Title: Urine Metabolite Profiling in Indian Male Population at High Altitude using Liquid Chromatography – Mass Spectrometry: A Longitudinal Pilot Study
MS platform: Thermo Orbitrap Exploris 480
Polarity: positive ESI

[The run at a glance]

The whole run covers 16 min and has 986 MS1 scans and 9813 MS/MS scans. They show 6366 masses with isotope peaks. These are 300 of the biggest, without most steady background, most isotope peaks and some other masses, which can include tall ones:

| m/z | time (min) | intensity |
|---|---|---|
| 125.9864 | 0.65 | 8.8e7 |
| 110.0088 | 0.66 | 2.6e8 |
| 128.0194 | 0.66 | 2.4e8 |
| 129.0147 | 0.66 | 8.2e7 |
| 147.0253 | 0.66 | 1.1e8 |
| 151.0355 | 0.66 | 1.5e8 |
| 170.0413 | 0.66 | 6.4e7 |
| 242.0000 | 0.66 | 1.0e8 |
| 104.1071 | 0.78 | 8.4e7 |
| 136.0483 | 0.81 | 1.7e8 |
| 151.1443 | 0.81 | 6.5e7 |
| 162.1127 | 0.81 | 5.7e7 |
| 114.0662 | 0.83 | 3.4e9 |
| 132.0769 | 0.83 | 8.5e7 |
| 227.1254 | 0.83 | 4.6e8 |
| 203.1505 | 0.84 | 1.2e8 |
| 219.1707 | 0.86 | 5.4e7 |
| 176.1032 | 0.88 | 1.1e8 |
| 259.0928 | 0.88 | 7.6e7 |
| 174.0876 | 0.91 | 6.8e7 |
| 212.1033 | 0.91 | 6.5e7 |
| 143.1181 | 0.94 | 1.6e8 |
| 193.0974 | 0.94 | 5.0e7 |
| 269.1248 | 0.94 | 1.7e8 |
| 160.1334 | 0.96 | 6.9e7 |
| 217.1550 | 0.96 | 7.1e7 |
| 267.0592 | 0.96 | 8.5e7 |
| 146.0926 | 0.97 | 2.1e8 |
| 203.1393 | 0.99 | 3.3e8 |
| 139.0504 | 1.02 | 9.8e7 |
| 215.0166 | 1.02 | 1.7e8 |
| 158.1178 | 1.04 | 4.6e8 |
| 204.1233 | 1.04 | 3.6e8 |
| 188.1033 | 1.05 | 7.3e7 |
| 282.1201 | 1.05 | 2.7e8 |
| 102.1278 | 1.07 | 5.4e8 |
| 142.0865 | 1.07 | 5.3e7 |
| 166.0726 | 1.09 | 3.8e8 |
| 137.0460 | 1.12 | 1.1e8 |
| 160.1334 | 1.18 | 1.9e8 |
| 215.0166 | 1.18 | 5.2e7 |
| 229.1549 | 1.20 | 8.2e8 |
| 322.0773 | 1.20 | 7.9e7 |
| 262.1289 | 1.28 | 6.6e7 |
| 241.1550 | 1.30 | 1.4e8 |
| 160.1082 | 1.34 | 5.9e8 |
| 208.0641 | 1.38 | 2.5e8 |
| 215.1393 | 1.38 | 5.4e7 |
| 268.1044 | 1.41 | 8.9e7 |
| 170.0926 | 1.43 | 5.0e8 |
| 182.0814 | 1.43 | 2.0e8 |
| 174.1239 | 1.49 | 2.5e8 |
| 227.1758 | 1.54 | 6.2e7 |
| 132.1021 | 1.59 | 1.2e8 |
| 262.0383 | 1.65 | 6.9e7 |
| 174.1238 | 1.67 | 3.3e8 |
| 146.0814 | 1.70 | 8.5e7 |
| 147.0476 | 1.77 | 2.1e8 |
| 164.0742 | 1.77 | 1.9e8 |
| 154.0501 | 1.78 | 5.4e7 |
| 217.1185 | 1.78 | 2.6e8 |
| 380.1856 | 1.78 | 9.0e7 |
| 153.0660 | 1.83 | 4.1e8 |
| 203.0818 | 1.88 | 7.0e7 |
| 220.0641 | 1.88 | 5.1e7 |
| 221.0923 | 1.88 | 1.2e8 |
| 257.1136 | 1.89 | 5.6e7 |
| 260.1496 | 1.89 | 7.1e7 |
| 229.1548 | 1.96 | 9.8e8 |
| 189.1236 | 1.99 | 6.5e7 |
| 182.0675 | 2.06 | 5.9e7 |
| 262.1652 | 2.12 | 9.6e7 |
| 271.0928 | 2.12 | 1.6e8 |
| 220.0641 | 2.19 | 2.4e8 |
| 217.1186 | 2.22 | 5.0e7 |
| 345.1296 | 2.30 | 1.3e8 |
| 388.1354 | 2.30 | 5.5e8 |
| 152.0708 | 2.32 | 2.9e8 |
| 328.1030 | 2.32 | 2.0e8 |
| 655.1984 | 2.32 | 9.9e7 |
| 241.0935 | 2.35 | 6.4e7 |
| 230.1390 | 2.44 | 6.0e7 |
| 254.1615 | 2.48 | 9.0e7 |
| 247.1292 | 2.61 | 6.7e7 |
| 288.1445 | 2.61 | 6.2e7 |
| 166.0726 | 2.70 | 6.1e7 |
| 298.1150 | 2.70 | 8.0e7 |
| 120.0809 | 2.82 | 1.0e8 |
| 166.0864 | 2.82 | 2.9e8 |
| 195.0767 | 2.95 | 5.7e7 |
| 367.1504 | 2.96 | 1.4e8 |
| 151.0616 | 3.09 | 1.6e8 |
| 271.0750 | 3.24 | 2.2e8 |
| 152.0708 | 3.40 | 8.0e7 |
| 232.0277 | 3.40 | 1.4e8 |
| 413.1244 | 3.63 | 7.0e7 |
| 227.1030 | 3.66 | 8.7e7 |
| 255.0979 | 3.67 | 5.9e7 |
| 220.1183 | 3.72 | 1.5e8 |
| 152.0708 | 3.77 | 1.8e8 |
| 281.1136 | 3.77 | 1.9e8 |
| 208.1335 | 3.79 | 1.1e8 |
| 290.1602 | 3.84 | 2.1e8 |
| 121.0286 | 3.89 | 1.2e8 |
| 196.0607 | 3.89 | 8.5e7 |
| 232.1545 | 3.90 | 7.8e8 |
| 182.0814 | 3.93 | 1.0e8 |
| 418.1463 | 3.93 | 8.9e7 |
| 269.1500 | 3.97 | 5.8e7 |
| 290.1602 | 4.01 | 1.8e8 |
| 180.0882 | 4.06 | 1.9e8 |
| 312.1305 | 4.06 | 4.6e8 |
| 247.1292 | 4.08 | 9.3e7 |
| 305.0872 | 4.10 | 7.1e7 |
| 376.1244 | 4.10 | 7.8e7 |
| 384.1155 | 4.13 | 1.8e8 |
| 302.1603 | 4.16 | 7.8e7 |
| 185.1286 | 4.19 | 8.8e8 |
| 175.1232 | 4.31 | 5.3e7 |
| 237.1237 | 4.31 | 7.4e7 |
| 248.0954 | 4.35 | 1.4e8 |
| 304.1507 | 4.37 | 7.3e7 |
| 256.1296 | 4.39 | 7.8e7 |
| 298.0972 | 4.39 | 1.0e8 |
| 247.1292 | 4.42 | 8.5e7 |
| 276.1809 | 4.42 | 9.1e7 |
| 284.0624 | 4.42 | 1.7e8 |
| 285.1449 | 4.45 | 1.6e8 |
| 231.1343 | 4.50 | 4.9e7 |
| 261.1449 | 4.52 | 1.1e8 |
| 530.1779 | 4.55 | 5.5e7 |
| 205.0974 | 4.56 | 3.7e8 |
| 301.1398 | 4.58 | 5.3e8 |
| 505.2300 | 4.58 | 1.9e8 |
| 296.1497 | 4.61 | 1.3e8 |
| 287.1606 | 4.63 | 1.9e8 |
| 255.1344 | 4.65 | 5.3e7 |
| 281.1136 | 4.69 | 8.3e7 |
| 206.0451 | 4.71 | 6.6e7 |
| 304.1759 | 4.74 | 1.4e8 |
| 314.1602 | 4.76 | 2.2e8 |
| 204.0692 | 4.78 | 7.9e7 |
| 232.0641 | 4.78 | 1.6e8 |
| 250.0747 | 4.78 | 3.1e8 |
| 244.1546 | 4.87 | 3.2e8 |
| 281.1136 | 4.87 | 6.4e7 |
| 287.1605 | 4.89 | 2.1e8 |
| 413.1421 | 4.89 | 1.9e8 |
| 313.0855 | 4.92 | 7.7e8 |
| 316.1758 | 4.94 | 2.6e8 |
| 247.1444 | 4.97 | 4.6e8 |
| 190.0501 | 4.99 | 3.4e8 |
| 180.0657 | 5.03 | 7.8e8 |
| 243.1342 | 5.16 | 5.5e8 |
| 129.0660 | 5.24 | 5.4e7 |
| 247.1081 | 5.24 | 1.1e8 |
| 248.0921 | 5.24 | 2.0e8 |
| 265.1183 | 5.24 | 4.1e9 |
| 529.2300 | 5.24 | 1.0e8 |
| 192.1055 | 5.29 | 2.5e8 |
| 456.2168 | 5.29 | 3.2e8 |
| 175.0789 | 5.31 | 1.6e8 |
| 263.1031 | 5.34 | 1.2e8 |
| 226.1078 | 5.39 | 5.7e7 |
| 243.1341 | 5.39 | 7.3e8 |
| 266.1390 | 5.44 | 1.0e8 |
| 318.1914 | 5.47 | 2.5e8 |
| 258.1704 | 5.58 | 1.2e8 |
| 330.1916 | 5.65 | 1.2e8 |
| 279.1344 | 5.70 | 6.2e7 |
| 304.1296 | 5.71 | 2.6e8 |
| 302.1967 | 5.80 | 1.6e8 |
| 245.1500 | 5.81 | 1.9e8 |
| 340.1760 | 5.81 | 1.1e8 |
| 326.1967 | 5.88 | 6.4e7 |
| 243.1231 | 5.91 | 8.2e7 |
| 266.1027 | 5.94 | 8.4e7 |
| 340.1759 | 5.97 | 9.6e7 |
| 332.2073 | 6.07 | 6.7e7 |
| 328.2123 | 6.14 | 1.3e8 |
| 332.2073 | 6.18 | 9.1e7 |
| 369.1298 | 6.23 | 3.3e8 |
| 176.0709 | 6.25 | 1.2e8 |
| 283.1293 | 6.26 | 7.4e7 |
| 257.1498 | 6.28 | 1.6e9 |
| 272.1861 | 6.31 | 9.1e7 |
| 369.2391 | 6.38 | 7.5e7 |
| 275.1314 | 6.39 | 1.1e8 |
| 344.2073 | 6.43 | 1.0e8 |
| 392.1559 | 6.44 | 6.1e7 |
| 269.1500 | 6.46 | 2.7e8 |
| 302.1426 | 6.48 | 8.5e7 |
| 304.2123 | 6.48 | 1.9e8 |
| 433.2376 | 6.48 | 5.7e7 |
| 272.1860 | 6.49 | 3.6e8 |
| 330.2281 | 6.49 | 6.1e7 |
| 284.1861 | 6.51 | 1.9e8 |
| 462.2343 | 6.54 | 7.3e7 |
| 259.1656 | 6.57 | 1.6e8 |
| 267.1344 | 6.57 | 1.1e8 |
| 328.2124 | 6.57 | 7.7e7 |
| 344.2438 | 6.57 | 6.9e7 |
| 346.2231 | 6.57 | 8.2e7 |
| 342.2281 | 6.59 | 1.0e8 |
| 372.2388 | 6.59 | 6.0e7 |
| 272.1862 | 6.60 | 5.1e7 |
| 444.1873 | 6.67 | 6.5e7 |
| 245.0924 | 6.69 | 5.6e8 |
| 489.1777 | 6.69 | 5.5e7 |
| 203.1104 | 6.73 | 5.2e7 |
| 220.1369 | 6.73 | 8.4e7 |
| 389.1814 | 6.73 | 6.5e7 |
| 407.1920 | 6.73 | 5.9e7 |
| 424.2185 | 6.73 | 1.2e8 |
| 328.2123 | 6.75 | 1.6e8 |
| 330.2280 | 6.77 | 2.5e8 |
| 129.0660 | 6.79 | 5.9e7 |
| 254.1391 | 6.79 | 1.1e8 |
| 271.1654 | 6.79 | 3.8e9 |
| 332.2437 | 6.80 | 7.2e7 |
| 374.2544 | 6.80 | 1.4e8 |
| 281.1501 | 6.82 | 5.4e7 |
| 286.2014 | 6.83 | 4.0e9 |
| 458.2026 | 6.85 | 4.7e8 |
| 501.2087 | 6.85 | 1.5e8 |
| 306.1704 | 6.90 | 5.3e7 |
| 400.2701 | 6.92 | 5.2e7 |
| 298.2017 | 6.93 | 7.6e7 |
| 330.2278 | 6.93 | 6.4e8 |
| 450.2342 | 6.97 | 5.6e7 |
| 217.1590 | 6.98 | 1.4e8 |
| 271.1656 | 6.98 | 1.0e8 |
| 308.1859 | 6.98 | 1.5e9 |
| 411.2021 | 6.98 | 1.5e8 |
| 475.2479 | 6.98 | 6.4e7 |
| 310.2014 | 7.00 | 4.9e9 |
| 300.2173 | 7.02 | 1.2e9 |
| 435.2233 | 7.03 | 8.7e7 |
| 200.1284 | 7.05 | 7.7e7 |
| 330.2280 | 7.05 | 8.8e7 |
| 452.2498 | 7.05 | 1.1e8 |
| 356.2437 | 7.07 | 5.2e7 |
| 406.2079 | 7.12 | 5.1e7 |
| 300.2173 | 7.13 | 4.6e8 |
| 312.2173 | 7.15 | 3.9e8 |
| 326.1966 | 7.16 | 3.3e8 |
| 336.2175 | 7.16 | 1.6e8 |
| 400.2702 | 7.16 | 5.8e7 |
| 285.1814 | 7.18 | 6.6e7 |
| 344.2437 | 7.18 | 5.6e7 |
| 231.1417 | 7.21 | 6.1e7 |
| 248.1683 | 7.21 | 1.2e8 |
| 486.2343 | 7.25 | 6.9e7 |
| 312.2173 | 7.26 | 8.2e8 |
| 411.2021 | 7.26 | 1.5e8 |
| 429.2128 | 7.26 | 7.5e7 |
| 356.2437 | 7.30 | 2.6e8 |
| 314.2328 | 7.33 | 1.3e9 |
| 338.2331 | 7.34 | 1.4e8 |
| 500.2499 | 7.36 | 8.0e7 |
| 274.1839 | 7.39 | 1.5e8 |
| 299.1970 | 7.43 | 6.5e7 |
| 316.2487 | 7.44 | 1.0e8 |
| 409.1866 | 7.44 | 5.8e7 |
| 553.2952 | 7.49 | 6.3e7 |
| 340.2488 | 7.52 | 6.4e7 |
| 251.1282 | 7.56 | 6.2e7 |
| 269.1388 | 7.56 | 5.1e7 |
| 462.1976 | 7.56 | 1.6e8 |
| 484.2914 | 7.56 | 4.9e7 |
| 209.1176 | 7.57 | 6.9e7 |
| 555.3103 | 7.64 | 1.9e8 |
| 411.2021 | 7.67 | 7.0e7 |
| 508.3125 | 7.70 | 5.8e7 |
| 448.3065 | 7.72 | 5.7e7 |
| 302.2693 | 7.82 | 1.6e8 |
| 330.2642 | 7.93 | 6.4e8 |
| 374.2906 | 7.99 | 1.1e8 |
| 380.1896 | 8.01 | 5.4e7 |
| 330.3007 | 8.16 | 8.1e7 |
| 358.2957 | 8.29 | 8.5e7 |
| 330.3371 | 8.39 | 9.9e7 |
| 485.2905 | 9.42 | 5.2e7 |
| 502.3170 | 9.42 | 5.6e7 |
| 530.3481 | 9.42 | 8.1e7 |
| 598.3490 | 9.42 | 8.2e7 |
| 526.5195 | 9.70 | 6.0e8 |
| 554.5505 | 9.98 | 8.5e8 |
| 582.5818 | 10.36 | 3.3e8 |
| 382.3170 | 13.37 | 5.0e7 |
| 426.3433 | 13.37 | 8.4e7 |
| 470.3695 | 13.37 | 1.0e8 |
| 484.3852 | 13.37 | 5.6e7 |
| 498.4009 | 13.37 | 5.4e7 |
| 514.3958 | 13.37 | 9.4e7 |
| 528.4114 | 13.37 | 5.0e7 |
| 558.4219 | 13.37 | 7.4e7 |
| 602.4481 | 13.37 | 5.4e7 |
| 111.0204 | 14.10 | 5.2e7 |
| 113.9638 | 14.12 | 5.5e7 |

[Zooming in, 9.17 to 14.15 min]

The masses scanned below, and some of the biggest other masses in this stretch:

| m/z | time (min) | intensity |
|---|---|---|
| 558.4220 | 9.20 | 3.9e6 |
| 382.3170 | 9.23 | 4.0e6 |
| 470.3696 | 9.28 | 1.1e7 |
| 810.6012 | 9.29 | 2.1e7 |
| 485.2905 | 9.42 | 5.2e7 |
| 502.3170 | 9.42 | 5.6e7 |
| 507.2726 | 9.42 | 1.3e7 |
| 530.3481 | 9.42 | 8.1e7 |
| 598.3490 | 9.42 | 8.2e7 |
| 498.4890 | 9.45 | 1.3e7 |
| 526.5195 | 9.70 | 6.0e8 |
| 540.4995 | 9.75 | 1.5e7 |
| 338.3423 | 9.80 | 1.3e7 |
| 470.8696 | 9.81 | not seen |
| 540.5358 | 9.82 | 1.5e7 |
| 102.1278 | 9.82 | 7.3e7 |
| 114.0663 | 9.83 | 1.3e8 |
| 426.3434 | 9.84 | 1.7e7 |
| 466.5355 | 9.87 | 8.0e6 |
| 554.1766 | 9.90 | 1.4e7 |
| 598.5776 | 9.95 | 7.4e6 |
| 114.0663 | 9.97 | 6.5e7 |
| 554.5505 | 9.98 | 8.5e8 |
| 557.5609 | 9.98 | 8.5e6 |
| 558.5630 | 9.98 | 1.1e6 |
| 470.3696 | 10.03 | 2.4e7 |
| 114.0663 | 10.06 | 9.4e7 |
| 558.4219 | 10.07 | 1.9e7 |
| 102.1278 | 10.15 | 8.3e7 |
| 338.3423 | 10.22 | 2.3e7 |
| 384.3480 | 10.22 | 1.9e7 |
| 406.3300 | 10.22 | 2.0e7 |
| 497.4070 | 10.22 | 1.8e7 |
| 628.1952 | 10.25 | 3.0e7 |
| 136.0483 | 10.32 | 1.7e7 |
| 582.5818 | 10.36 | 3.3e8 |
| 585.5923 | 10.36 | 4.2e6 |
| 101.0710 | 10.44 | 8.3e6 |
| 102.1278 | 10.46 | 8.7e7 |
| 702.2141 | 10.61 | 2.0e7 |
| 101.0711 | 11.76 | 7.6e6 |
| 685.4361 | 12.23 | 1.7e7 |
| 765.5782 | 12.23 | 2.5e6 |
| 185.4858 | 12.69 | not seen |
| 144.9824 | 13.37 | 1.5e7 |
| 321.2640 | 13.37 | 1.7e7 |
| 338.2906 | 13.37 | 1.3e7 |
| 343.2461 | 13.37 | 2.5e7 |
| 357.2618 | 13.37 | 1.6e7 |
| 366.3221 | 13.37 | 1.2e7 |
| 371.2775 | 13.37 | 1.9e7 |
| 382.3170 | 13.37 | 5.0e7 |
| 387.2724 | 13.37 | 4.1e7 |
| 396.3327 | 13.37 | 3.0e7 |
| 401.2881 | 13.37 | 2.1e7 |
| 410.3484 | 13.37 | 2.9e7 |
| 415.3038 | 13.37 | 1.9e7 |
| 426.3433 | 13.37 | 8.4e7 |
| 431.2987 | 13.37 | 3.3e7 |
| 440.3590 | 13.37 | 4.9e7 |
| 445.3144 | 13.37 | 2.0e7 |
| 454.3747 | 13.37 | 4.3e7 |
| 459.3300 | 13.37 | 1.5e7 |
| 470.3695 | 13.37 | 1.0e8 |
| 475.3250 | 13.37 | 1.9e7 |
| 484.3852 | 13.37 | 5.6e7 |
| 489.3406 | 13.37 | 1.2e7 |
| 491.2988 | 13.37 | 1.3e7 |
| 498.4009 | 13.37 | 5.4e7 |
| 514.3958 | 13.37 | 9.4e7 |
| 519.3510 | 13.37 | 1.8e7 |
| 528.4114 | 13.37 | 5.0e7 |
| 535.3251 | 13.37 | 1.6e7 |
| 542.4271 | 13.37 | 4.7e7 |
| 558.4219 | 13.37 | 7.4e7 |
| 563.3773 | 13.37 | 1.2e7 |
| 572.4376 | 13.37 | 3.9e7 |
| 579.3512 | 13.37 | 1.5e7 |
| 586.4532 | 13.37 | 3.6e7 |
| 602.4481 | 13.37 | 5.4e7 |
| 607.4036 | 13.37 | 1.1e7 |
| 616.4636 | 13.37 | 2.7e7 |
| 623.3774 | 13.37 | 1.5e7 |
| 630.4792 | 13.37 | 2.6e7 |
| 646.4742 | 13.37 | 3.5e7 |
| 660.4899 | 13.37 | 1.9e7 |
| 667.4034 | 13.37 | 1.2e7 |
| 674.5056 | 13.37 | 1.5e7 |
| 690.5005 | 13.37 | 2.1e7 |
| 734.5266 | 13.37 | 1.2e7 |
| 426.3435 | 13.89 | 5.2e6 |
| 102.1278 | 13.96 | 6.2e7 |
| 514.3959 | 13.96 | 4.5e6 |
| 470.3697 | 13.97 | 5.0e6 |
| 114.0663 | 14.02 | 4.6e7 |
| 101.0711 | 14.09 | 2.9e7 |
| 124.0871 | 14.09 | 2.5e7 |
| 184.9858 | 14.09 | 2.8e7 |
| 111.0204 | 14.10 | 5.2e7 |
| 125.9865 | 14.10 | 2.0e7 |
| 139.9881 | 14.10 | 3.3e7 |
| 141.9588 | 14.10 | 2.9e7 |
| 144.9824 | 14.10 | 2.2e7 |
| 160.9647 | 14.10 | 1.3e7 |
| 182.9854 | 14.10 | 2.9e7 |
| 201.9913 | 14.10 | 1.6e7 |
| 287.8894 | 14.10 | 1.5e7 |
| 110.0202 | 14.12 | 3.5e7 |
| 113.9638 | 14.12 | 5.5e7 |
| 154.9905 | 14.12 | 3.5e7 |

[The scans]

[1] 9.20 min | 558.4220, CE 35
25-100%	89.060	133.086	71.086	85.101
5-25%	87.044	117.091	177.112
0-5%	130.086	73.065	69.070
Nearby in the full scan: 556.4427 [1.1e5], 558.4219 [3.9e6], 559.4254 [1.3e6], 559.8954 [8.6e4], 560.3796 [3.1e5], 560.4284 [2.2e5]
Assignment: Tentatively CCCCCCCCCOCCOCCOCCOCCOCCOCCOCCOCCOCCO (C27H56O10, [M+NH4]+). (p = 0.56). Class: Organooxygen compounds.
Candidates for C27H56O10 [M+NH4]+, with the chance of each: CCCCCCCCCOCCOCCOCCOCCOCCOCCOCCOCCOCCO 56%; other 44%
Peak assignments: 69.070 C5H9+; 71.086 C5H11+; 73.065 C4H9O+; 85.101 C6H13+; 87.044 C4H7O2+; 89.060 C4H9O2+; 117.091 C6H13O2+; 133.086 C6H13O3+; 177.112 C8H17O4+

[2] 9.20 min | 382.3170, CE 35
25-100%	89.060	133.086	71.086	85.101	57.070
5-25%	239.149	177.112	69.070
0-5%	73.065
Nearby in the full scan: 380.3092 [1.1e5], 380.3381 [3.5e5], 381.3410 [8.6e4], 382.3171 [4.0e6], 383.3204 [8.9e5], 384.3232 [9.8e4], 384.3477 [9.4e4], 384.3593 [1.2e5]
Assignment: [M+NH4]+ of C19H40O6; a weak lead is 3,6,9,12,15-Pentaoxatetracosan-1-ol, CCCCCCCCCOCCOCCOCCOCCOCCO or something close to it. (p = 0.51).
Candidates for C19H40O6 [M+NH4]+, with the chance of each: 3,6,9,12,15-Pentaoxatetracosan-1-ol, CCCCCCCCCOCCOCCOCCOCCOCCO 37%; CCC(C)CCCCCOCCOCCOCCOCCOCCO 7%; CCCCCCC(C)COCCOCCOCCOCCOCCO 7%; CCCC(C)CCCCOCCOCCOCCOCCOCCO 5%; CCCCCC(C)CCOCCOCCOCCOCCOCCO 5%; other 39%
Peak assignments: 57.070 C4H9+; 69.070 C5H9+; 71.086 C5H11+; 73.065 C4H9O+; 85.101 C6H13+; 89.060 C4H9O2+; 133.086 C6H13O3+; 177.112 C8H17O4+; 239.149 C10H23O6+

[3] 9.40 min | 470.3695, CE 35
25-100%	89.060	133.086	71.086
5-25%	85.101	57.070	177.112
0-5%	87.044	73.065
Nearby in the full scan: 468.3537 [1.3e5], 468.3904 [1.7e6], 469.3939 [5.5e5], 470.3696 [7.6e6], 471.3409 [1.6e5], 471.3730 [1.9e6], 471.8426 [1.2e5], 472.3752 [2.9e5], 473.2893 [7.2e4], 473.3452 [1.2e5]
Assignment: [M+NH4]+ of C23H48O8; a weak lead is CCCCCCCCCOCCOCCOCCOCCOCCOCCOCCO or something close to it. (p = 0.52).
Candidates for C23H48O8 [M+NH4]+, with the chance of each: CCCCCCCCCOCCOCCOCCOCCOCCOCCOCCO 41%; CCC(C)CCCCCOCCOCCOCCOCCOCCOCCOCCO (in silico) 3%; CC(C)CCCCCCOCCOCCOCCOCCOCCOCCOCCO (in silico) 3%; other 53%
Peak assignments: 57.070 C4H9+; 71.086 C5H11+; 73.065 C4H9O+; 85.101 C6H13+; 87.044 C4H7O2+; 89.060 C4H9O2+; 133.086 C6H13O3+; 177.112 C8H17O4+

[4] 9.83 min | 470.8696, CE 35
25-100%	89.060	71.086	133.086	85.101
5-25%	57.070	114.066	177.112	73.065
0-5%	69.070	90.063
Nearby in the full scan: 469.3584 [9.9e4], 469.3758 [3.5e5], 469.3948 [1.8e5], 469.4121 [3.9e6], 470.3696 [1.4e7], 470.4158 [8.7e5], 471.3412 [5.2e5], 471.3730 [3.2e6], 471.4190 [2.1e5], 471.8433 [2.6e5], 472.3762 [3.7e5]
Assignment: Low-mass fragments fit 133.086 C6H13O3+, 114.066 C4H8N3O+, 89.060 C4H9O2+, 85.101 C6H13+, 73.065 C4H9O+, 71.086 C5H11+, 57.070 C4H9+. Commonly read as 133.086 (polyethylene glycol unit), 89.060 (polyethylene glycol unit), though other structures fit.

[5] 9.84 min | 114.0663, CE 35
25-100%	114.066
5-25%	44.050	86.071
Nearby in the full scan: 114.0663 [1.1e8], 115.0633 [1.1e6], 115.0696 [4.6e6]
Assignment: [M+H]+ of C4H7N3O, probably Creatinine, CN1CC(=O)NC1=N. (p = 0.85).
Candidates for C4H7N3O [M+H]+, with the chance of each: Creatinine, CN1CC(=O)NC1=N 85%; other 15%
Peak assignments: 44.050 C2H6N+; 86.071 C3H8N3+; 114.066 C4H8N3O+ precursor

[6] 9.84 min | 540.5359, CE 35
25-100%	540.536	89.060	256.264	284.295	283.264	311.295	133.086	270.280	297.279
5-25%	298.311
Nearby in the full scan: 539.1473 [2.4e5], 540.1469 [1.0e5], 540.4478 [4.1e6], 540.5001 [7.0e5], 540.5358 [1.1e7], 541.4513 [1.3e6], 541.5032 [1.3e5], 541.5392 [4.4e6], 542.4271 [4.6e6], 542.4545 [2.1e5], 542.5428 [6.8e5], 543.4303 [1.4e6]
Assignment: Ion formula probably C34H70NO3+. (p = 0.86).
Peak assignments: 256.264 C16H34NO+; 270.280 C17H36NO+; 283.264 C18H35O2+; 284.295 C18H38NO+; 297.279 C19H37O2+; 298.311 C19H40NO+; 311.295 C20H39O2+; 540.536 C34H70NO3+ precursor

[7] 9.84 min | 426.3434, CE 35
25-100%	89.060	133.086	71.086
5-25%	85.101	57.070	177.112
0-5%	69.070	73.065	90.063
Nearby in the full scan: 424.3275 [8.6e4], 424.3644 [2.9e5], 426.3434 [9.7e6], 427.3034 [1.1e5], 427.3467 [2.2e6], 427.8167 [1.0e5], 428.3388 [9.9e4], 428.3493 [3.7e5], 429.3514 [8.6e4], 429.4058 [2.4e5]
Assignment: [M+NH4]+ of C21H44O7; a weak lead is CCCCCCCCCOCCOCCOCCOCCOCCOCCO or something close to it. (p = 0.52).
Candidates for C21H44O7 [M+NH4]+, with the chance of each: CCCCCCCCCOCCOCCOCCOCCOCCOCCO 37%; CC(C)CCCCCCOCCOCCOCCOCCOCCOCCO (in silico) 4%; other 59%
Peak assignments: 57.070 C4H9+; 69.070 C5H9+; 71.086 C5H11+; 73.065 C4H9O+; 85.101 C6H13+; 89.060 C4H9O2+; 133.086 C6H13O3+; 177.112 C8H17O4+

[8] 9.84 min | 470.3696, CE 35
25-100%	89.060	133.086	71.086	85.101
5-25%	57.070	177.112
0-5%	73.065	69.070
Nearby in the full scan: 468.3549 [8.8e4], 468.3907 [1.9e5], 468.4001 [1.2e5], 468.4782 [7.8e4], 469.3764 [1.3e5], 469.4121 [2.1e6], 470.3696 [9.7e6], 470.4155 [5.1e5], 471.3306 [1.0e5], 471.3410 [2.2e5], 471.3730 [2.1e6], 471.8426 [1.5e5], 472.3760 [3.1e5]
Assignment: [M+NH4]+ of C23H48O8; a weak lead is CCCCCCCCCOCCOCCOCCOCCOCCOCCOCCO or something close to it. (p = 0.52).
Candidates for C23H48O8 [M+NH4]+, with the chance of each: CCCCCCCCCOCCOCCOCCOCCOCCOCCOCCO 41%; CCC(C)CCCCCOCCOCCOCCOCCOCCOCCOCCO (in silico) 3%; CC(C)CCCCCCOCCOCCOCCOCCOCCOCCOCCO (in silico) 3%; other 53%
Peak assignments: 57.070 C4H9+; 69.070 C5H9+; 71.086 C5H11+; 73.065 C4H9O+; 85.101 C6H13+; 89.060 C4H9O2+; 133.086 C6H13O3+; 177.112 C8H17O4+

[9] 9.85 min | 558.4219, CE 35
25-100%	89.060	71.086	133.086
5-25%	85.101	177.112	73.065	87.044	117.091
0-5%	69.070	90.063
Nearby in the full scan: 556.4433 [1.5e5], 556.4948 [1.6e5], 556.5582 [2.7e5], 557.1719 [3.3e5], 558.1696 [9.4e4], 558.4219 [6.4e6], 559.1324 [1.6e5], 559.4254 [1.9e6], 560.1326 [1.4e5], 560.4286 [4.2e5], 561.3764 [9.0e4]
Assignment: Tentatively CCCCCCCCCOCCOCCOCCOCCOCCOCCOCCOCCOCCO (C27H56O10, [M+NH4]+). (p = 0.56). Class: Organooxygen compounds.
Candidates for C27H56O10 [M+NH4]+, with the chance of each: CCCCCCCCCOCCOCCOCCOCCOCCOCCOCCOCCOCCO 56%; other 44%
Peak assignments: 69.070 C5H9+; 71.086 C5H11+; 73.065 C4H9O+; 85.101 C6H13+; 87.044 C4H7O2+; 89.060 C4H9O2+; 117.091 C6H13O2+; 133.086 C6H13O3+; 177.112 C8H17O4+

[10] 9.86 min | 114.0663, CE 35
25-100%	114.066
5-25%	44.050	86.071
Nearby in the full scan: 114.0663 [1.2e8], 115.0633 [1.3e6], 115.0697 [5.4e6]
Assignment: [M+H]+ of C4H7N3O, probably Creatinine, CN1CC(=O)NC1=N. (p = 0.85).
Candidates for C4H7N3O [M+H]+, with the chance of each: Creatinine, CN1CC(=O)NC1=N 85%; other 15%
Peak assignments: 44.050 C2H6N+; 86.071 C3H8N3+; 114.066 C4H8N3O+ precursor

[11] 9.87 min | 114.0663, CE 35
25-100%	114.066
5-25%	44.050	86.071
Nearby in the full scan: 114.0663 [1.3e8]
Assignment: [M+H]+ of C4H7N3O, probably Creatinine, CN1CC(=O)NC1=N. (p = 0.85).
Candidates for C4H7N3O [M+H]+, with the chance of each: Creatinine, CN1CC(=O)NC1=N 85%; other 15%
Peak assignments: 44.050 C2H6N+; 86.071 C3H8N3+; 114.066 C4H8N3O+ precursor

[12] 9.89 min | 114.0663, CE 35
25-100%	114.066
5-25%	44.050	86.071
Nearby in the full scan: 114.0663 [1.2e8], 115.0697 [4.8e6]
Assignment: [M+H]+ of C4H7N3O, probably Creatinine, CN1CC(=O)NC1=N. (p = 0.85).
Candidates for C4H7N3O [M+H]+, with the chance of each: Creatinine, CN1CC(=O)NC1=N 85%; other 15%
Peak assignments: 44.050 C2H6N+; 86.071 C3H8N3+; 114.066 C4H8N3O+ precursor

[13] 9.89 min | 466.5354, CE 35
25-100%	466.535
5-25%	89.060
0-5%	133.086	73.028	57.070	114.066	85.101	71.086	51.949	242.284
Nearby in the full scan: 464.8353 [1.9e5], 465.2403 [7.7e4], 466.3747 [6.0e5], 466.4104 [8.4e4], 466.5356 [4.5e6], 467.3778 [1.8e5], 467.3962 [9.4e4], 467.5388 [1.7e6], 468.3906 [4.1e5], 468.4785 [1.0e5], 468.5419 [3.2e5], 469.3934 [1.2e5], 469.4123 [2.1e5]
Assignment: Low-mass fragments fit 133.086 C6H13O3+, 114.066 C4H8N3O+, 89.060 C4H9O2+, 85.101 C6H13+, 73.028 C3H5O2+, 71.086 C5H11+, 57.070 C4H9+. Commonly read as 133.086 (polyethylene glycol unit), 89.060 (polyethylene glycol unit), though other structures fit.

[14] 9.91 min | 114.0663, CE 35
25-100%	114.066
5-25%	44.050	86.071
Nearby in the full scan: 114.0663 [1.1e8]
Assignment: [M+H]+ of C4H7N3O, probably Creatinine, CN1CC(=O)NC1=N. (p = 0.85).
Candidates for C4H7N3O [M+H]+, with the chance of each: Creatinine, CN1CC(=O)NC1=N 85%; other 15%
Peak assignments: 44.050 C2H6N+; 86.071 C3H8N3+; 114.066 C4H8N3O+ precursor

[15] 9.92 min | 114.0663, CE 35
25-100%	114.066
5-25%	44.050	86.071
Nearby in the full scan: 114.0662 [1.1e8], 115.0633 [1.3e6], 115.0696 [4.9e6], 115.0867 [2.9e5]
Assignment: [M+H]+ of C4H7N3O, probably Creatinine, CN1CC(=O)NC1=N. (p = 0.85).
Candidates for C4H7N3O [M+H]+, with the chance of each: Creatinine, CN1CC(=O)NC1=N 85%; other 15%
Peak assignments: 44.050 C2H6N+; 86.071 C3H8N3+; 114.066 C4H8N3O+ precursor

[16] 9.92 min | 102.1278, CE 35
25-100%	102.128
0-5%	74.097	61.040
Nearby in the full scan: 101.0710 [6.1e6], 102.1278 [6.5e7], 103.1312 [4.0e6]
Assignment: Likely formula C6H15N ([M+H]+, ion C6H16N+). This scan alone may not settle the call. (p = 0.73).
Candidates for C6H15N [M+H]+, with the chance of each: Triethylamine, CCN(CC)CC 37%; hexylamine, CCCCCCN 14%; other 49%
Peak assignments: 74.097 C4H12N+; 102.128 C6H16N+ precursor

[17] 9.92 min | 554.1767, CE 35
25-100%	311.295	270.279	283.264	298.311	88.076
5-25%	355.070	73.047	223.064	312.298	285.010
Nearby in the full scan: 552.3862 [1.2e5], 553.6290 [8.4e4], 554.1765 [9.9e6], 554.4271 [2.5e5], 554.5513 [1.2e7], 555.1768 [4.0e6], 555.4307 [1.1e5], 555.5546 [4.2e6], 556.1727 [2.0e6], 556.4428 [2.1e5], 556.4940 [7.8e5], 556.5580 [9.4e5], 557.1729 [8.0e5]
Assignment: Likely siloxane background ion. This scan alone may not settle the call. (p = 0.93) The spectrum may be mixed.

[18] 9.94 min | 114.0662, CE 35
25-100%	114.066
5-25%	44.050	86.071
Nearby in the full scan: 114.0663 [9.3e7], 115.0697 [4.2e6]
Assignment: [M+H]+ of C4H7N3O, probably Creatinine, CN1CC(=O)NC1=N. (p = 0.85).
Candidates for C4H7N3O [M+H]+, with the chance of each: Creatinine, CN1CC(=O)NC1=N 85%; other 15%
Peak assignments: 44.050 C2H6N+; 86.071 C3H8N3+; 114.066 C4H8N3O+ precursor

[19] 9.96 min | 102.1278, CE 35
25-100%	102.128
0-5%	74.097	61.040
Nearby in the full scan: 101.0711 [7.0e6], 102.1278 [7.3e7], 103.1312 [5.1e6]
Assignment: Likely formula C6H15N ([M+H]+, ion C6H16N+). This scan alone may not settle the call. (p = 0.73).
Candidates for C6H15N [M+H]+, with the chance of each: Triethylamine, CCN(CC)CC 37%; hexylamine, CCCCCCN 14%; other 49%
Peak assignments: 74.097 C4H12N+; 102.128 C6H16N+ precursor

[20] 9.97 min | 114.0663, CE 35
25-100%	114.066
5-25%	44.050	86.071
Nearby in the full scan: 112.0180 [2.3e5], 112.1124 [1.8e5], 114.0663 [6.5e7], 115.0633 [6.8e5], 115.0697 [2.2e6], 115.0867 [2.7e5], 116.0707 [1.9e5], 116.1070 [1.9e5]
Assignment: [M+H]+ of C4H7N3O, probably Creatinine, CN1CC(=O)NC1=N. (p = 0.85).
Candidates for C4H7N3O [M+H]+, with the chance of each: Creatinine, CN1CC(=O)NC1=N 85%; other 15%
Peak assignments: 44.050 C2H6N+; 86.071 C3H8N3+; 114.066 C4H8N3O+ precursor

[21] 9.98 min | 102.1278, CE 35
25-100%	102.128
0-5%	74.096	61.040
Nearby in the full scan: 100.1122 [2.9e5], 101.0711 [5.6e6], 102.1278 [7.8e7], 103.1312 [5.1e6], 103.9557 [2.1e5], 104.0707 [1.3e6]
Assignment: Likely formula C6H15N ([M+H]+, ion C6H16N+). This scan alone may not settle the call. (p = 0.73).
Candidates for C6H15N [M+H]+, with the chance of each: Triethylamine, CCN(CC)CC 37%; hexylamine, CCCCCCN 14%; other 49%
Peak assignments: 74.096 C4H12N+; 102.128 C6H16N+ precursor

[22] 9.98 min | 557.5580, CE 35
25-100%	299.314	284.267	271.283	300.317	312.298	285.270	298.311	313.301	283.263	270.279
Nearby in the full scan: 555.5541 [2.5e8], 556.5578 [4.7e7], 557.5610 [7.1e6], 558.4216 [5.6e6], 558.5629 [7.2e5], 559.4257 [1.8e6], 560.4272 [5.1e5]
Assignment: No annotation.

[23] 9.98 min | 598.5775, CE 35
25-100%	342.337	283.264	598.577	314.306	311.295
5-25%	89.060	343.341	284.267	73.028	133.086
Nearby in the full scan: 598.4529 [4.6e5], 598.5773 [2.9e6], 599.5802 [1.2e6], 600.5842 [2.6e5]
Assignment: Ion formula probably C37H76NO4+. (p = 0.55).
Peak assignments: 73.028 C3H5O2+; 283.264 C18H35O2+; 311.295 C20H39O2+; 314.306 C19H40NO2+; 342.337 C21H44NO2+; 598.577 C37H76NO4+ precursor

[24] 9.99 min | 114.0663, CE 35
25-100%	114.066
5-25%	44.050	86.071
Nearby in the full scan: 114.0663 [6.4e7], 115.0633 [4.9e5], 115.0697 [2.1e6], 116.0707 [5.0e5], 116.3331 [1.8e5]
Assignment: [M+H]+ of C4H7N3O, probably Creatinine, CN1CC(=O)NC1=N. (p = 0.85).
Candidates for C4H7N3O [M+H]+, with the chance of each: Creatinine, CN1CC(=O)NC1=N 85%; other 15%
Peak assignments: 44.050 C2H6N+; 86.071 C3H8N3+; 114.066 C4H8N3O+ precursor

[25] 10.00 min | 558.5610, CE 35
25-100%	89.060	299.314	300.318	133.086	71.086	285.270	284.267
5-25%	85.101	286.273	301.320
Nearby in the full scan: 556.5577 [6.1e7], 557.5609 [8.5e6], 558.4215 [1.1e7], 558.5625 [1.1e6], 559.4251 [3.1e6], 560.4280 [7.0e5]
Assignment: Low-mass fragments fit 133.086 C6H13O3+, 89.060 C4H9O2+, 85.101 C6H13+, 71.086 C5H11+. Commonly read as 133.086 (polyethylene glycol unit), 89.060 (polyethylene glycol unit), though other structures fit. The spectrum may be mixed.

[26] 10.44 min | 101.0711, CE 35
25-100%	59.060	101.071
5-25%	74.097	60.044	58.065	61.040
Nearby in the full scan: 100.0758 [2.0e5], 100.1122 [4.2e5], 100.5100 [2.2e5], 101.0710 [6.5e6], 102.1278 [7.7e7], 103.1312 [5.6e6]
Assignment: Likely formula C4H8N2O ([M+H]+, ion C4H9N2O+). (p = 0.78).
Candidates for C4H8N2O [M+H]+, with the chance of each: N-(1-aminoethenyl)acetamide, C=C(N)NC(C)=O 19%; N-(methyliminomethyl)acetamide, CN=CNC(C)=O 7%; other 74%
Peak assignments: 58.065 C3H8N+; 59.060 C2H7N2+; 60.044 C2H6NO+; 101.071 C4H9N2O+ precursor

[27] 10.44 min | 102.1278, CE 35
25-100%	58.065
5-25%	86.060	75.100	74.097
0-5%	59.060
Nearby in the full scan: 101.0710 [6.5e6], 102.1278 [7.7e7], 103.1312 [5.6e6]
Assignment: [M+H]+ of C6H15N, probably Triethylamine, CCN(CC)CC. (p = 0.77).
Candidates for C6H15N [M+H]+, with the chance of each: Triethylamine, CCN(CC)CC 77%; other 23%
Peak assignments: 58.065 C3H8N+; 74.097 C4H12N+

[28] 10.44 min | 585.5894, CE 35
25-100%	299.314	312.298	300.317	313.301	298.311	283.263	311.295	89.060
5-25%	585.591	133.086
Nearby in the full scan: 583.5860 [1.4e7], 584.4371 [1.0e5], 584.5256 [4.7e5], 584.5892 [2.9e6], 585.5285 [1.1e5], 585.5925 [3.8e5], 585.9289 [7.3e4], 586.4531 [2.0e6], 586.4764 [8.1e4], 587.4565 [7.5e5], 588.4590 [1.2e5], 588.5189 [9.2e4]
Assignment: Low-mass fragments fit 133.086 C6H13O3+, 89.060 C4H9O2+. Commonly read as 89.060 (polyethylene glycol unit), though other structures fit.

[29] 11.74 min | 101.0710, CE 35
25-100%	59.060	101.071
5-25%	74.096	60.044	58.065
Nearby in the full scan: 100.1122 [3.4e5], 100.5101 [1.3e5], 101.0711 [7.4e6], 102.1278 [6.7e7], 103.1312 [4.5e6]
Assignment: Likely formula C4H8N2O ([M+H]+, ion C4H9N2O+). (p = 0.78).
Candidates for C4H8N2O [M+H]+, with the chance of each: N-(1-aminoethenyl)acetamide, C=C(N)NC(C)=O 19%; N-(methyliminomethyl)acetamide, CN=CNC(C)=O 7%; other 74%
Peak assignments: 58.065 C3H8N+; 59.060 C2H7N2+; 60.044 C2H6NO+; 101.071 C4H9N2O+ precursor

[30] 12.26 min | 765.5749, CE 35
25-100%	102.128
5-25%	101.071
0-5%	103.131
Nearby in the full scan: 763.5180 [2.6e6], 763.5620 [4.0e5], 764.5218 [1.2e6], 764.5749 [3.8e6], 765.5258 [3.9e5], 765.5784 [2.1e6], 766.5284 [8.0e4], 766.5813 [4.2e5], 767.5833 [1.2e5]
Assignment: Low-mass fragments fit 102.128 C6H16N+, 101.071 C4H9N2O+.

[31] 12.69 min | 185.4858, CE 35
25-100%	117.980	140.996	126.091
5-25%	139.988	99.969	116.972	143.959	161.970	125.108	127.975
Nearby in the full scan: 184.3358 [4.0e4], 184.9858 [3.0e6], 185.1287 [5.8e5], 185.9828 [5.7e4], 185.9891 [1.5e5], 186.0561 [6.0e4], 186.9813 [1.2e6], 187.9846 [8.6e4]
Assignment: No confident match or formula.

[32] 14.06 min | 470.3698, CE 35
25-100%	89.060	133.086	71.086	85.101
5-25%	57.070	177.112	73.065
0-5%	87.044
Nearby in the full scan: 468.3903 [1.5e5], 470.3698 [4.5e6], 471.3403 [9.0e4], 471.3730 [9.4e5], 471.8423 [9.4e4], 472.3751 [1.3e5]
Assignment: [M+NH4]+ of C23H48O8; a weak lead is CCCCCCCCCOCCOCCOCCOCCOCCOCCOCCO or something close to it. (p = 0.52).
Candidates for C23H48O8 [M+NH4]+, with the chance of each: CCCCCCCCCOCCOCCOCCOCCOCCOCCOCCO 41%; CCC(C)CCCCCOCCOCCOCCOCCOCCOCCOCCO (in silico) 3%; CC(C)CCCCCCOCCOCCOCCOCCOCCOCCOCCO (in silico) 3%; other 53%
Peak assignments: 57.070 C4H9+; 71.086 C5H11+; 73.065 C4H9O+; 85.101 C6H13+; 87.044 C4H7O2+; 89.060 C4H9O2+; 133.086 C6H13O3+; 177.112 C8H17O4+

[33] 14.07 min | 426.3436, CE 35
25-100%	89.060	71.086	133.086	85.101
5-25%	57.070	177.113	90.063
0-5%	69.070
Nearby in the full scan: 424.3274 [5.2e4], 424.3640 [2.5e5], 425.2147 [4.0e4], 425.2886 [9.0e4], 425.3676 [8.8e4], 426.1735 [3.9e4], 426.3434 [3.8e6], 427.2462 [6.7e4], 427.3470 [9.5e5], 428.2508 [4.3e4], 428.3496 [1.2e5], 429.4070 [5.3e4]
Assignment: [M+NH4]+ of C21H44O7; a weak lead is CCCCCCCCCOCCOCCOCCOCCOCCOCCO or something close to it. (p = 0.52). Class: Organooxygen compounds.
Candidates for C21H44O7 [M+NH4]+, with the chance of each: CCCCCCCCCOCCOCCOCCOCCOCCOCCO 37%; CC(C)CCCCCCOCCOCCOCCOCCOCCOCCO (in silico) 4%; other 59%
Peak assignments: 57.070 C4H9+; 69.070 C5H9+; 71.086 C5H11+; 85.101 C6H13+; 89.060 C4H9O2+; 133.086 C6H13O3+; 177.113 C8H17O4+

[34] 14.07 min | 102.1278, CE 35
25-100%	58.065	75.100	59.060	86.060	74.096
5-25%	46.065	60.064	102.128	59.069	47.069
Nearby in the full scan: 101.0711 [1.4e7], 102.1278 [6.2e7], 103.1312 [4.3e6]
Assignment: [M+H]+ of C6H15N, probably Triethylamine, CCN(CC)CC. Some main peaks are unassigned, so the spectrum may be mixed.

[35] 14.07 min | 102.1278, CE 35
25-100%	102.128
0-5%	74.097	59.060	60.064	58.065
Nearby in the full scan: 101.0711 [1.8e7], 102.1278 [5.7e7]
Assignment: Likely formula C6H15N ([M+H]+, ion C6H16N+). (p = 0.78).
Candidates for C6H15N [M+H]+, with the chance of each: Triethylamine, CCN(CC)CC 49%; hexylamine, CCCCCCN 14%; other 37%
Peak assignments: 58.065 C3H8N+; 74.097 C4H12N+; 102.128 C6H16N+ precursor

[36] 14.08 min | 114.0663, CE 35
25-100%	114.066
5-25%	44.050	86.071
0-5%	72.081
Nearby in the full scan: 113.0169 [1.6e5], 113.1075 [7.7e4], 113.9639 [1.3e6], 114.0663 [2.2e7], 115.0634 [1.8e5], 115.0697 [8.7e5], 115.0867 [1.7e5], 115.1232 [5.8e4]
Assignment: Likely formula C4H7N3O ([M+H]+, ion C4H8N3O+). (p = 0.82).
Candidates for C4H7N3O [M+H]+, with the chance of each: Creatinine, CN1CC(=O)NC1=N 33%; other 67%
Peak assignments: 44.050 C2H6N+; 86.071 C3H8N3+; 114.066 C4H8N3O+ precursor

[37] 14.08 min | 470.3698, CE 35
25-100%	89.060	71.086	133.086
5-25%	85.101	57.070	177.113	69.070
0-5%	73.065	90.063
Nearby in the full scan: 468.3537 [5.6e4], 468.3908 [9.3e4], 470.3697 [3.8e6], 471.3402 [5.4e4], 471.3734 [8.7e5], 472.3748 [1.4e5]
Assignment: [M+NH4]+ of C23H48O8; a weak lead is CCCCCCCCCOCCOCCOCCOCCOCCOCCOCCO or something close to it. (p = 0.52).
Candidates for C23H48O8 [M+NH4]+, with the chance of each: CCCCCCCCCOCCOCCOCCOCCOCCOCCOCCO 41%; CCC(C)CCCCCOCCOCCOCCOCCOCCOCCOCCO (in silico) 3%; CC(C)CCCCCCOCCOCCOCCOCCOCCOCCOCCO (in silico) 3%; other 53%
Peak assignments: 57.070 C4H9+; 69.070 C5H9+; 71.086 C5H11+; 73.065 C4H9O+; 85.101 C6H13+; 89.060 C4H9O2+; 133.086 C6H13O3+; 177.113 C8H17O4+

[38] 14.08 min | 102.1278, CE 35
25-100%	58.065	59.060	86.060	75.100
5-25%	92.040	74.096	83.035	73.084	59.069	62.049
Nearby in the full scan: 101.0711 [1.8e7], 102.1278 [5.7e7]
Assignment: [M+H]+ of C6H15N, probably Triethylamine, CCN(CC)CC. Some main peaks are unassigned, so the spectrum may be mixed.

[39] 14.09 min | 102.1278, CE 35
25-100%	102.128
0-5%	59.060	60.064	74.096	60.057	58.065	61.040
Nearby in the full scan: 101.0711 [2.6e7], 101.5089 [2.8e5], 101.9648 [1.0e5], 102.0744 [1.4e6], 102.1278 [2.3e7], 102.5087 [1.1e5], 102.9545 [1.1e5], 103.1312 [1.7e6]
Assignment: Composition C6H16N+; not identified further.

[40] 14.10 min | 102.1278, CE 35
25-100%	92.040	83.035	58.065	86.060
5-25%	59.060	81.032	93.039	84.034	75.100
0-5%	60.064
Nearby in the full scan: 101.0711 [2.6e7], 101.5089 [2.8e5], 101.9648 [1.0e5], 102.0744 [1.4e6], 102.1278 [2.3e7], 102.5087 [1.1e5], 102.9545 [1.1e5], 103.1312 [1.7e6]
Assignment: Likely formula C6H15N ([M+H]+, ion C6H16N+). Some main peaks are unassigned, so the spectrum may be mixed.

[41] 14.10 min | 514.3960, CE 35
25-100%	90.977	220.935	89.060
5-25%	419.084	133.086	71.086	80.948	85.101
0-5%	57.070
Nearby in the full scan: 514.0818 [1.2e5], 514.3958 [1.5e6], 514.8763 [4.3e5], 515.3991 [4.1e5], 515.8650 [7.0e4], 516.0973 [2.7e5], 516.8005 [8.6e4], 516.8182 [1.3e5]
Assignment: Composition C25H56NO9+; not identified further. This scan alone may not settle the call. Some main peaks are unassigned, so the spectrum may be mixed.

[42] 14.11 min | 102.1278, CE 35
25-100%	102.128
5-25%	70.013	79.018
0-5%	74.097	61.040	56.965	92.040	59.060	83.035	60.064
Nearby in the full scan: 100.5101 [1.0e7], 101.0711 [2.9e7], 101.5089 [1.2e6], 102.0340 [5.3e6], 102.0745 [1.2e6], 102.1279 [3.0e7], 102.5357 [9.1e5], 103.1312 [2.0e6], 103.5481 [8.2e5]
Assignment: Ion formula probably C6H16N+.

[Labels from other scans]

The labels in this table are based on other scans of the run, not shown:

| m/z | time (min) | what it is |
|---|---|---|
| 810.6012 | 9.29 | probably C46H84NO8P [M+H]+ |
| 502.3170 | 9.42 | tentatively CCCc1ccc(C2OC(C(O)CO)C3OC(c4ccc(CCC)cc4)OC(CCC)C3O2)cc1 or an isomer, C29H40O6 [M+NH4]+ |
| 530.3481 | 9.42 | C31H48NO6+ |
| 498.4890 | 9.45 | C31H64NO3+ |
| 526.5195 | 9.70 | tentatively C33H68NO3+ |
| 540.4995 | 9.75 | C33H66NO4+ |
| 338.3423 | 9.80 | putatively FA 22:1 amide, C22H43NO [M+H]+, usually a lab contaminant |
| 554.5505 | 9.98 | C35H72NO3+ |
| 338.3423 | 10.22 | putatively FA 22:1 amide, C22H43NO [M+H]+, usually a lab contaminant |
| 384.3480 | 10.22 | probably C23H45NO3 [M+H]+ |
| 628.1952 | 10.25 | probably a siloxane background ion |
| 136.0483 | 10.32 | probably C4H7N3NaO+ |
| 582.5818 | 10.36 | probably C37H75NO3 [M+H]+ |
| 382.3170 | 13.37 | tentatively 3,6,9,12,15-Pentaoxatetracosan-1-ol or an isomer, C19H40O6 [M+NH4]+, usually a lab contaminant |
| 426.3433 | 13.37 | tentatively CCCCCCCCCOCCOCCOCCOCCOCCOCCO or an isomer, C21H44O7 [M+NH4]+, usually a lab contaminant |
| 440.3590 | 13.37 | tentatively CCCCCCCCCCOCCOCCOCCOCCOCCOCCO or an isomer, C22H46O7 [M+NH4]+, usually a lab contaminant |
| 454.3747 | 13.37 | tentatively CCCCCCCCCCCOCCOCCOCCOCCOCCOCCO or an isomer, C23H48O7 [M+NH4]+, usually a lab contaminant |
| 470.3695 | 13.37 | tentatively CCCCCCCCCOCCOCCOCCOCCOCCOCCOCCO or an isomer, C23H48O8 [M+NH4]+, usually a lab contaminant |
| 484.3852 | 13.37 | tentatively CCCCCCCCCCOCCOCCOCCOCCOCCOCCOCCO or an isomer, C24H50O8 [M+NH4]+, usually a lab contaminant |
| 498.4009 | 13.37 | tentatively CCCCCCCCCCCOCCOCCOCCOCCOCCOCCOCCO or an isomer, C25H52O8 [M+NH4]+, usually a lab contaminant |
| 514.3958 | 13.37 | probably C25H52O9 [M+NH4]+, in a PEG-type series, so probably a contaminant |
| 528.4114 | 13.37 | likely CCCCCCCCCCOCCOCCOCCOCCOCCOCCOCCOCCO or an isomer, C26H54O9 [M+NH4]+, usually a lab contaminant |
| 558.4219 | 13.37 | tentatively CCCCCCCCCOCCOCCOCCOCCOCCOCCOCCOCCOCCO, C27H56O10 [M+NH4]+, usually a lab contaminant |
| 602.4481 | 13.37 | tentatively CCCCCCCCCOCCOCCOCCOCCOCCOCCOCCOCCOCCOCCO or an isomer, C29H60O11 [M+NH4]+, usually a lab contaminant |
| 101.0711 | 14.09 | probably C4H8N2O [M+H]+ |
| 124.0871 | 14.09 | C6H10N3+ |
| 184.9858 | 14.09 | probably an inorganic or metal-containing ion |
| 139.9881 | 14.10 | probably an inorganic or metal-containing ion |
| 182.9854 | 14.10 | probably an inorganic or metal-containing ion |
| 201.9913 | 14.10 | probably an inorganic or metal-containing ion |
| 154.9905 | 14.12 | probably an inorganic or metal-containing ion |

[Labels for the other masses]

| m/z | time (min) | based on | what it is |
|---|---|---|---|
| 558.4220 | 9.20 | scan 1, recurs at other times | tentatively CCCCCCCCCOCCOCCOCCOCCOCCOCCOCCOCCOCCO, C27H56O10 [M+NH4]+, usually a lab contaminant (perhaps background, or a peak's tail) |
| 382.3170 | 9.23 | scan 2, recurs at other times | tentatively 3,6,9,12,15-Pentaoxatetracosan-1-ol or an isomer, C19H40O6 [M+NH4]+, usually a lab contaminant (perhaps background, or a peak's tail) |
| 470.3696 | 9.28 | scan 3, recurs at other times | tentatively CCCCCCCCCOCCOCCOCCOCCOCCOCCOCCO or an isomer, C23H48O8 [M+NH4]+, usually a lab contaminant (perhaps background, or a peak's tail) |
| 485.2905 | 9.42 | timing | probably [M+H]+ of the molecule that gives 502.3170 (C29H40O6) |
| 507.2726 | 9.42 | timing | probably [M+Na]+ of the molecule that gives 502.3170 (C29H40O6) |
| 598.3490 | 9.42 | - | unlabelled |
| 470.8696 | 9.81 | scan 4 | unlabelled |
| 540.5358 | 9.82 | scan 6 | tentatively C34H70NO3+ |
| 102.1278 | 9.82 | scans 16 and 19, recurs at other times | probably C6H15N [M+H]+ (perhaps background, or a peak's tail) |
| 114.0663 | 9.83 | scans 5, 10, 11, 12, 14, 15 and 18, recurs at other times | likely Creatinine, C4H7N3O [M+H]+ (perhaps background, or a peak's tail) |
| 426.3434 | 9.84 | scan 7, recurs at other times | tentatively CCCCCCCCCOCCOCCOCCOCCOCCOCCO or an isomer, C21H44O7 [M+NH4]+, usually a lab contaminant (perhaps background, or a peak's tail) |
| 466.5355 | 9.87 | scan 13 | unlabelled |
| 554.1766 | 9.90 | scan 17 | probably a siloxane background ion |
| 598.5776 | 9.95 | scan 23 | tentatively C37H76NO4+ |
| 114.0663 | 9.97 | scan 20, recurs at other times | likely Creatinine, C4H7N3O [M+H]+ (perhaps background, or a peak's tail) |
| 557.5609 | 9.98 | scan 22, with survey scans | probably an isotope peak of 554.5505 |
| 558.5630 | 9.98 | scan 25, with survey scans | probably an isotope peak of 554.5505 |
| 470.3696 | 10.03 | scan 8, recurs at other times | tentatively CCCCCCCCCOCCOCCOCCOCCOCCOCCOCCO or an isomer, C23H48O8 [M+NH4]+, usually a lab contaminant (perhaps background, or a peak's tail) |
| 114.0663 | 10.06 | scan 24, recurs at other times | likely Creatinine, C4H7N3O [M+H]+ (perhaps background, or a peak's tail) |
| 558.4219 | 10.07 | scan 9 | tentatively CCCCCCCCCOCCOCCOCCOCCOCCOCCOCCOCCOCCO, C27H56O10 [M+NH4]+, usually a lab contaminant |
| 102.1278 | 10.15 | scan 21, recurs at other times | probably C6H15N [M+H]+ (perhaps background, or a peak's tail) |
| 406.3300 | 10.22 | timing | probably [M+Na]+ of the molecule that gives 384.3480 (C23H45NO3) |
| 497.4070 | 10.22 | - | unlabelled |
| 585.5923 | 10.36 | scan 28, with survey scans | probably an isotope peak of 582.5818 |
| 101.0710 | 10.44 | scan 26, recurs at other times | probably C4H8N2O [M+H]+ (perhaps background, or a peak's tail) |
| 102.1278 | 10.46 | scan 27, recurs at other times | likely Triethylamine, C6H15N [M+H]+, usually a lab contaminant (perhaps background, or a peak's tail) |
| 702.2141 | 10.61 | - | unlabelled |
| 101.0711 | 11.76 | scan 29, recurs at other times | probably C4H8N2O [M+H]+ (perhaps background, or a peak's tail) |
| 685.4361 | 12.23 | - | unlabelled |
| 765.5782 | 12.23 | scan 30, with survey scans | probably an isotope peak of 764.5748 |
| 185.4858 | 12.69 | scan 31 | unlabelled |
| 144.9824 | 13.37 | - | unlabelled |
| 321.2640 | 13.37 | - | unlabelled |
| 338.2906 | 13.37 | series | likely an ethoxylated polymer, in a series with steps of C2H4O |
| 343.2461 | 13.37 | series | likely an ethoxylated polymer, in a series with steps of C2H4O |
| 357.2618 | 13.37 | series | likely an ethoxylated polymer, in a series with steps of C2H4O |
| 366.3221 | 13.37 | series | likely an ethoxylated polymer, in a series with steps of C2H4O |
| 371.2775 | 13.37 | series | likely an ethoxylated polymer, in a series with steps of C2H4O |
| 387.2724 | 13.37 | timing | probably [M+Na]+ of the molecule that gives 382.3170 (tentatively 3,6,9,12,15-Pentaoxatetracosan-1-ol or an isomer), usually a lab contaminant |
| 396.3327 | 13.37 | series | likely an ethoxylated polymer, in a series with steps of C2H4O |
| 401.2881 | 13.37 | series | likely an ethoxylated polymer, in a series with steps of C2H4O |
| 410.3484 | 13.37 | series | likely an ethoxylated polymer, in a series with steps of C2H4O |
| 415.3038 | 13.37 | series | likely an ethoxylated polymer, in a series with steps of C2H4O |
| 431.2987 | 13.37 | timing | probably [M+Na]+ of the molecule that gives 426.3433 (tentatively CCCCCCCCCOCCOCCOCCOCCOCCOCCO or an isomer), usually a lab contaminant |
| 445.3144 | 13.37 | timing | probably [M+Na]+ of the molecule that gives 440.3590 (tentatively CCCCCCCCCCOCCOCCOCCOCCOCCOCCO or an isomer), usually a lab contaminant |
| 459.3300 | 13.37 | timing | probably [M+Na]+ of the molecule that gives 454.3747 (tentatively CCCCCCCCCCCOCCOCCOCCOCCOCCOCCO or an isomer), usually a lab contaminant |
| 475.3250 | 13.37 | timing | probably [M+Na]+ of the molecule that gives 470.3695 (tentatively CCCCCCCCCOCCOCCOCCOCCOCCOCCOCCO or an isomer), usually a lab contaminant |
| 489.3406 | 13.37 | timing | probably [M+Na]+ of the molecule that gives 484.3852 (tentatively CCCCCCCCCCOCCOCCOCCOCCOCCOCCOCCO or an isomer), usually a lab contaminant |
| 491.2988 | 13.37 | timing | probably [M+K]+ of the molecule that gives 470.3695 (tentatively CCCCCCCCCOCCOCCOCCOCCOCCOCCOCCO or an isomer), usually a lab contaminant |
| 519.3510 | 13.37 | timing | probably [M+Na]+ of the molecule that gives 514.3958 (C25H52O9), in a PEG-type series, so probably a contaminant |
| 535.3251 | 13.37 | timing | probably [M+K]+ of the molecule that gives 514.3958 (C25H52O9), in a PEG-type series, so probably a contaminant |
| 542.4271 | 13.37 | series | likely an ethoxylated polymer, in a series with steps of C2H4O |
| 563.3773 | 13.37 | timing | probably [M+Na]+ of the molecule that gives 558.4219 (tentatively CCCCCCCCCOCCOCCOCCOCCOCCOCCOCCOCCOCCO), usually a lab contaminant |
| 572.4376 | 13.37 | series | likely an ethoxylated polymer, in a series with steps of C2H4O |
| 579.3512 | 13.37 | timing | probably [M+K]+ of the molecule that gives 558.4219 (tentatively CCCCCCCCCOCCOCCOCCOCCOCCOCCOCCOCCOCCO), usually a lab contaminant |
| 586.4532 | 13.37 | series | likely an ethoxylated polymer, in a series with steps of C2H4O |
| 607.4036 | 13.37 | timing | probably [M+Na]+ of the molecule that gives 602.4481 (tentatively CCCCCCCCCOCCOCCOCCOCCOCCOCCOCCOCCOCCOCCO or an isomer), usually a lab contaminant |
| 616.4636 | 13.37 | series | likely an ethoxylated polymer, in a series with steps of C2H4O |
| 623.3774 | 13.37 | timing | probably [M+K]+ of the molecule that gives 602.4481 (tentatively CCCCCCCCCOCCOCCOCCOCCOCCOCCOCCOCCOCCOCCO or an isomer), usually a lab contaminant |
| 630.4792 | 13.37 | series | likely an ethoxylated polymer, in a series with steps of C2H4O |
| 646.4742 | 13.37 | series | likely an ethoxylated polymer, in a series with steps of C2H4O |
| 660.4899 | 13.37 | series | likely an ethoxylated polymer, in a series with steps of C2H4O |
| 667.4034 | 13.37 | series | likely an ethoxylated polymer, in a series with steps of C2H4O |
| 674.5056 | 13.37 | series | likely an ethoxylated polymer, in a series with steps of C2H4O |
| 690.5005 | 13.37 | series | likely an ethoxylated polymer, in a series with steps of C2H4O |
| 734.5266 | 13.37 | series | likely an ethoxylated polymer, in a series with steps of C2H4O |
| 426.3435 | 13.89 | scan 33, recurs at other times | tentatively CCCCCCCCCOCCOCCOCCOCCOCCOCCO or an isomer, C21H44O7 [M+NH4]+, usually a lab contaminant (perhaps background, or a peak's tail) |
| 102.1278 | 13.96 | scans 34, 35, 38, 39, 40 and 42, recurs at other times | likely Triethylamine, C6H15N [M+H]+ (the spectrum may be mixed), usually a lab contaminant (perhaps background, or a peak's tail) |
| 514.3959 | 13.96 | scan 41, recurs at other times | probably C25H56NO9+ (the spectrum may be mixed) (perhaps background, or a peak's tail) |
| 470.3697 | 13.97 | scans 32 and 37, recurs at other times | tentatively CCCCCCCCCOCCOCCOCCOCCOCCOCCOCCO or an isomer, C23H48O8 [M+NH4]+, usually a lab contaminant (perhaps background, or a peak's tail) |
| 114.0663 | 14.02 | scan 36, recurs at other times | probably C4H7N3O [M+H]+ (perhaps background, or a peak's tail) |
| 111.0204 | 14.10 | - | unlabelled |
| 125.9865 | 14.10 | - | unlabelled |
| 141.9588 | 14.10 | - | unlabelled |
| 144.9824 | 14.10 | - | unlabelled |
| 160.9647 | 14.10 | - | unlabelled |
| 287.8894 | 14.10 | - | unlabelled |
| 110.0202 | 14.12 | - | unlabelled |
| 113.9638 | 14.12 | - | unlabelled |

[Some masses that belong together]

- At 9.42 min, 3 masses probably come from one molecule, tentatively CCCc1ccc(C2OC(C(O)CO)C3OC(c4ccc(CCC)cc4)OC(CCC)C3O2)cc1 or an isomer (C29H40O6): 502.3170 [M+NH4]+, 485.2905 [M+H]+ and 507.2726 [M+Na]+.
- At 10.22 min, 2 masses probably come from one molecule, C23H45NO3: 384.3480 [M+H]+ and 406.3300 [M+Na]+.
- At 13.37 min, 3 masses probably come from one molecule, tentatively CCCCCCCCCOCCOCCOCCOCCOCCOCCOCCO or an isomer (C23H48O8), usually a lab contaminant: 470.3695 [M+NH4]+, 475.3250 [M+Na]+ and 491.2988 [M+K]+.
- At 13.37 min, 2 masses probably come from one molecule, tentatively CCCCCCCCCOCCOCCOCCOCCOCCOCCO or an isomer (C21H44O7), usually a lab contaminant: 426.3433 [M+NH4]+ and 431.2987 [M+Na]+.
- At 13.37 min, 3 masses probably come from one molecule, tentatively CCCCCCCCCOCCOCCOCCOCCOCCOCCOCCOCCOCCO (C27H56O10), usually a lab contaminant: 558.4219 [M+NH4]+, 563.3773 [M+Na]+ and 579.3512 [M+K]+.
- At 13.37 min, 2 masses probably come from one molecule, tentatively CCCCCCCCCCOCCOCCOCCOCCOCCOCCOCCO or an isomer (C24H50O8), usually a lab contaminant: 484.3852 [M+NH4]+ and 489.3406 [M+Na]+.
- At 13.37 min, 3 masses probably come from one molecule, tentatively CCCCCCCCCOCCOCCOCCOCCOCCOCCOCCOCCOCCOCCO or an isomer (C29H60O11), usually a lab contaminant: 602.4481 [M+NH4]+, 607.4036 [M+Na]+ and 623.3774 [M+K]+.
- At 13.37 min, 2 masses probably come from one molecule, tentatively 3,6,9,12,15-Pentaoxatetracosan-1-ol or an isomer (C19H40O6), usually a lab contaminant: 382.3170 [M+NH4]+ and 387.2724 [M+Na]+.
- At 13.37 min, 2 masses probably come from one molecule, tentatively CCCCCCCCCCOCCOCCOCCOCCOCCOCCO or an isomer (C22H46O7), usually a lab contaminant: 440.3590 [M+NH4]+ and 445.3144 [M+Na]+.
- At 13.37 min, 2 masses probably come from one molecule, tentatively CCCCCCCCCCCOCCOCCOCCOCCOCCOCCO or an isomer (C23H48O7), usually a lab contaminant: 454.3747 [M+NH4]+ and 459.3300 [M+Na]+.
- At 13.37 min, 3 masses probably come from one molecule, C25H52O9, in a PEG-type series, so probably a contaminant: 514.3958 [M+NH4]+, 519.3510 [M+Na]+ and 535.3251 [M+K]+.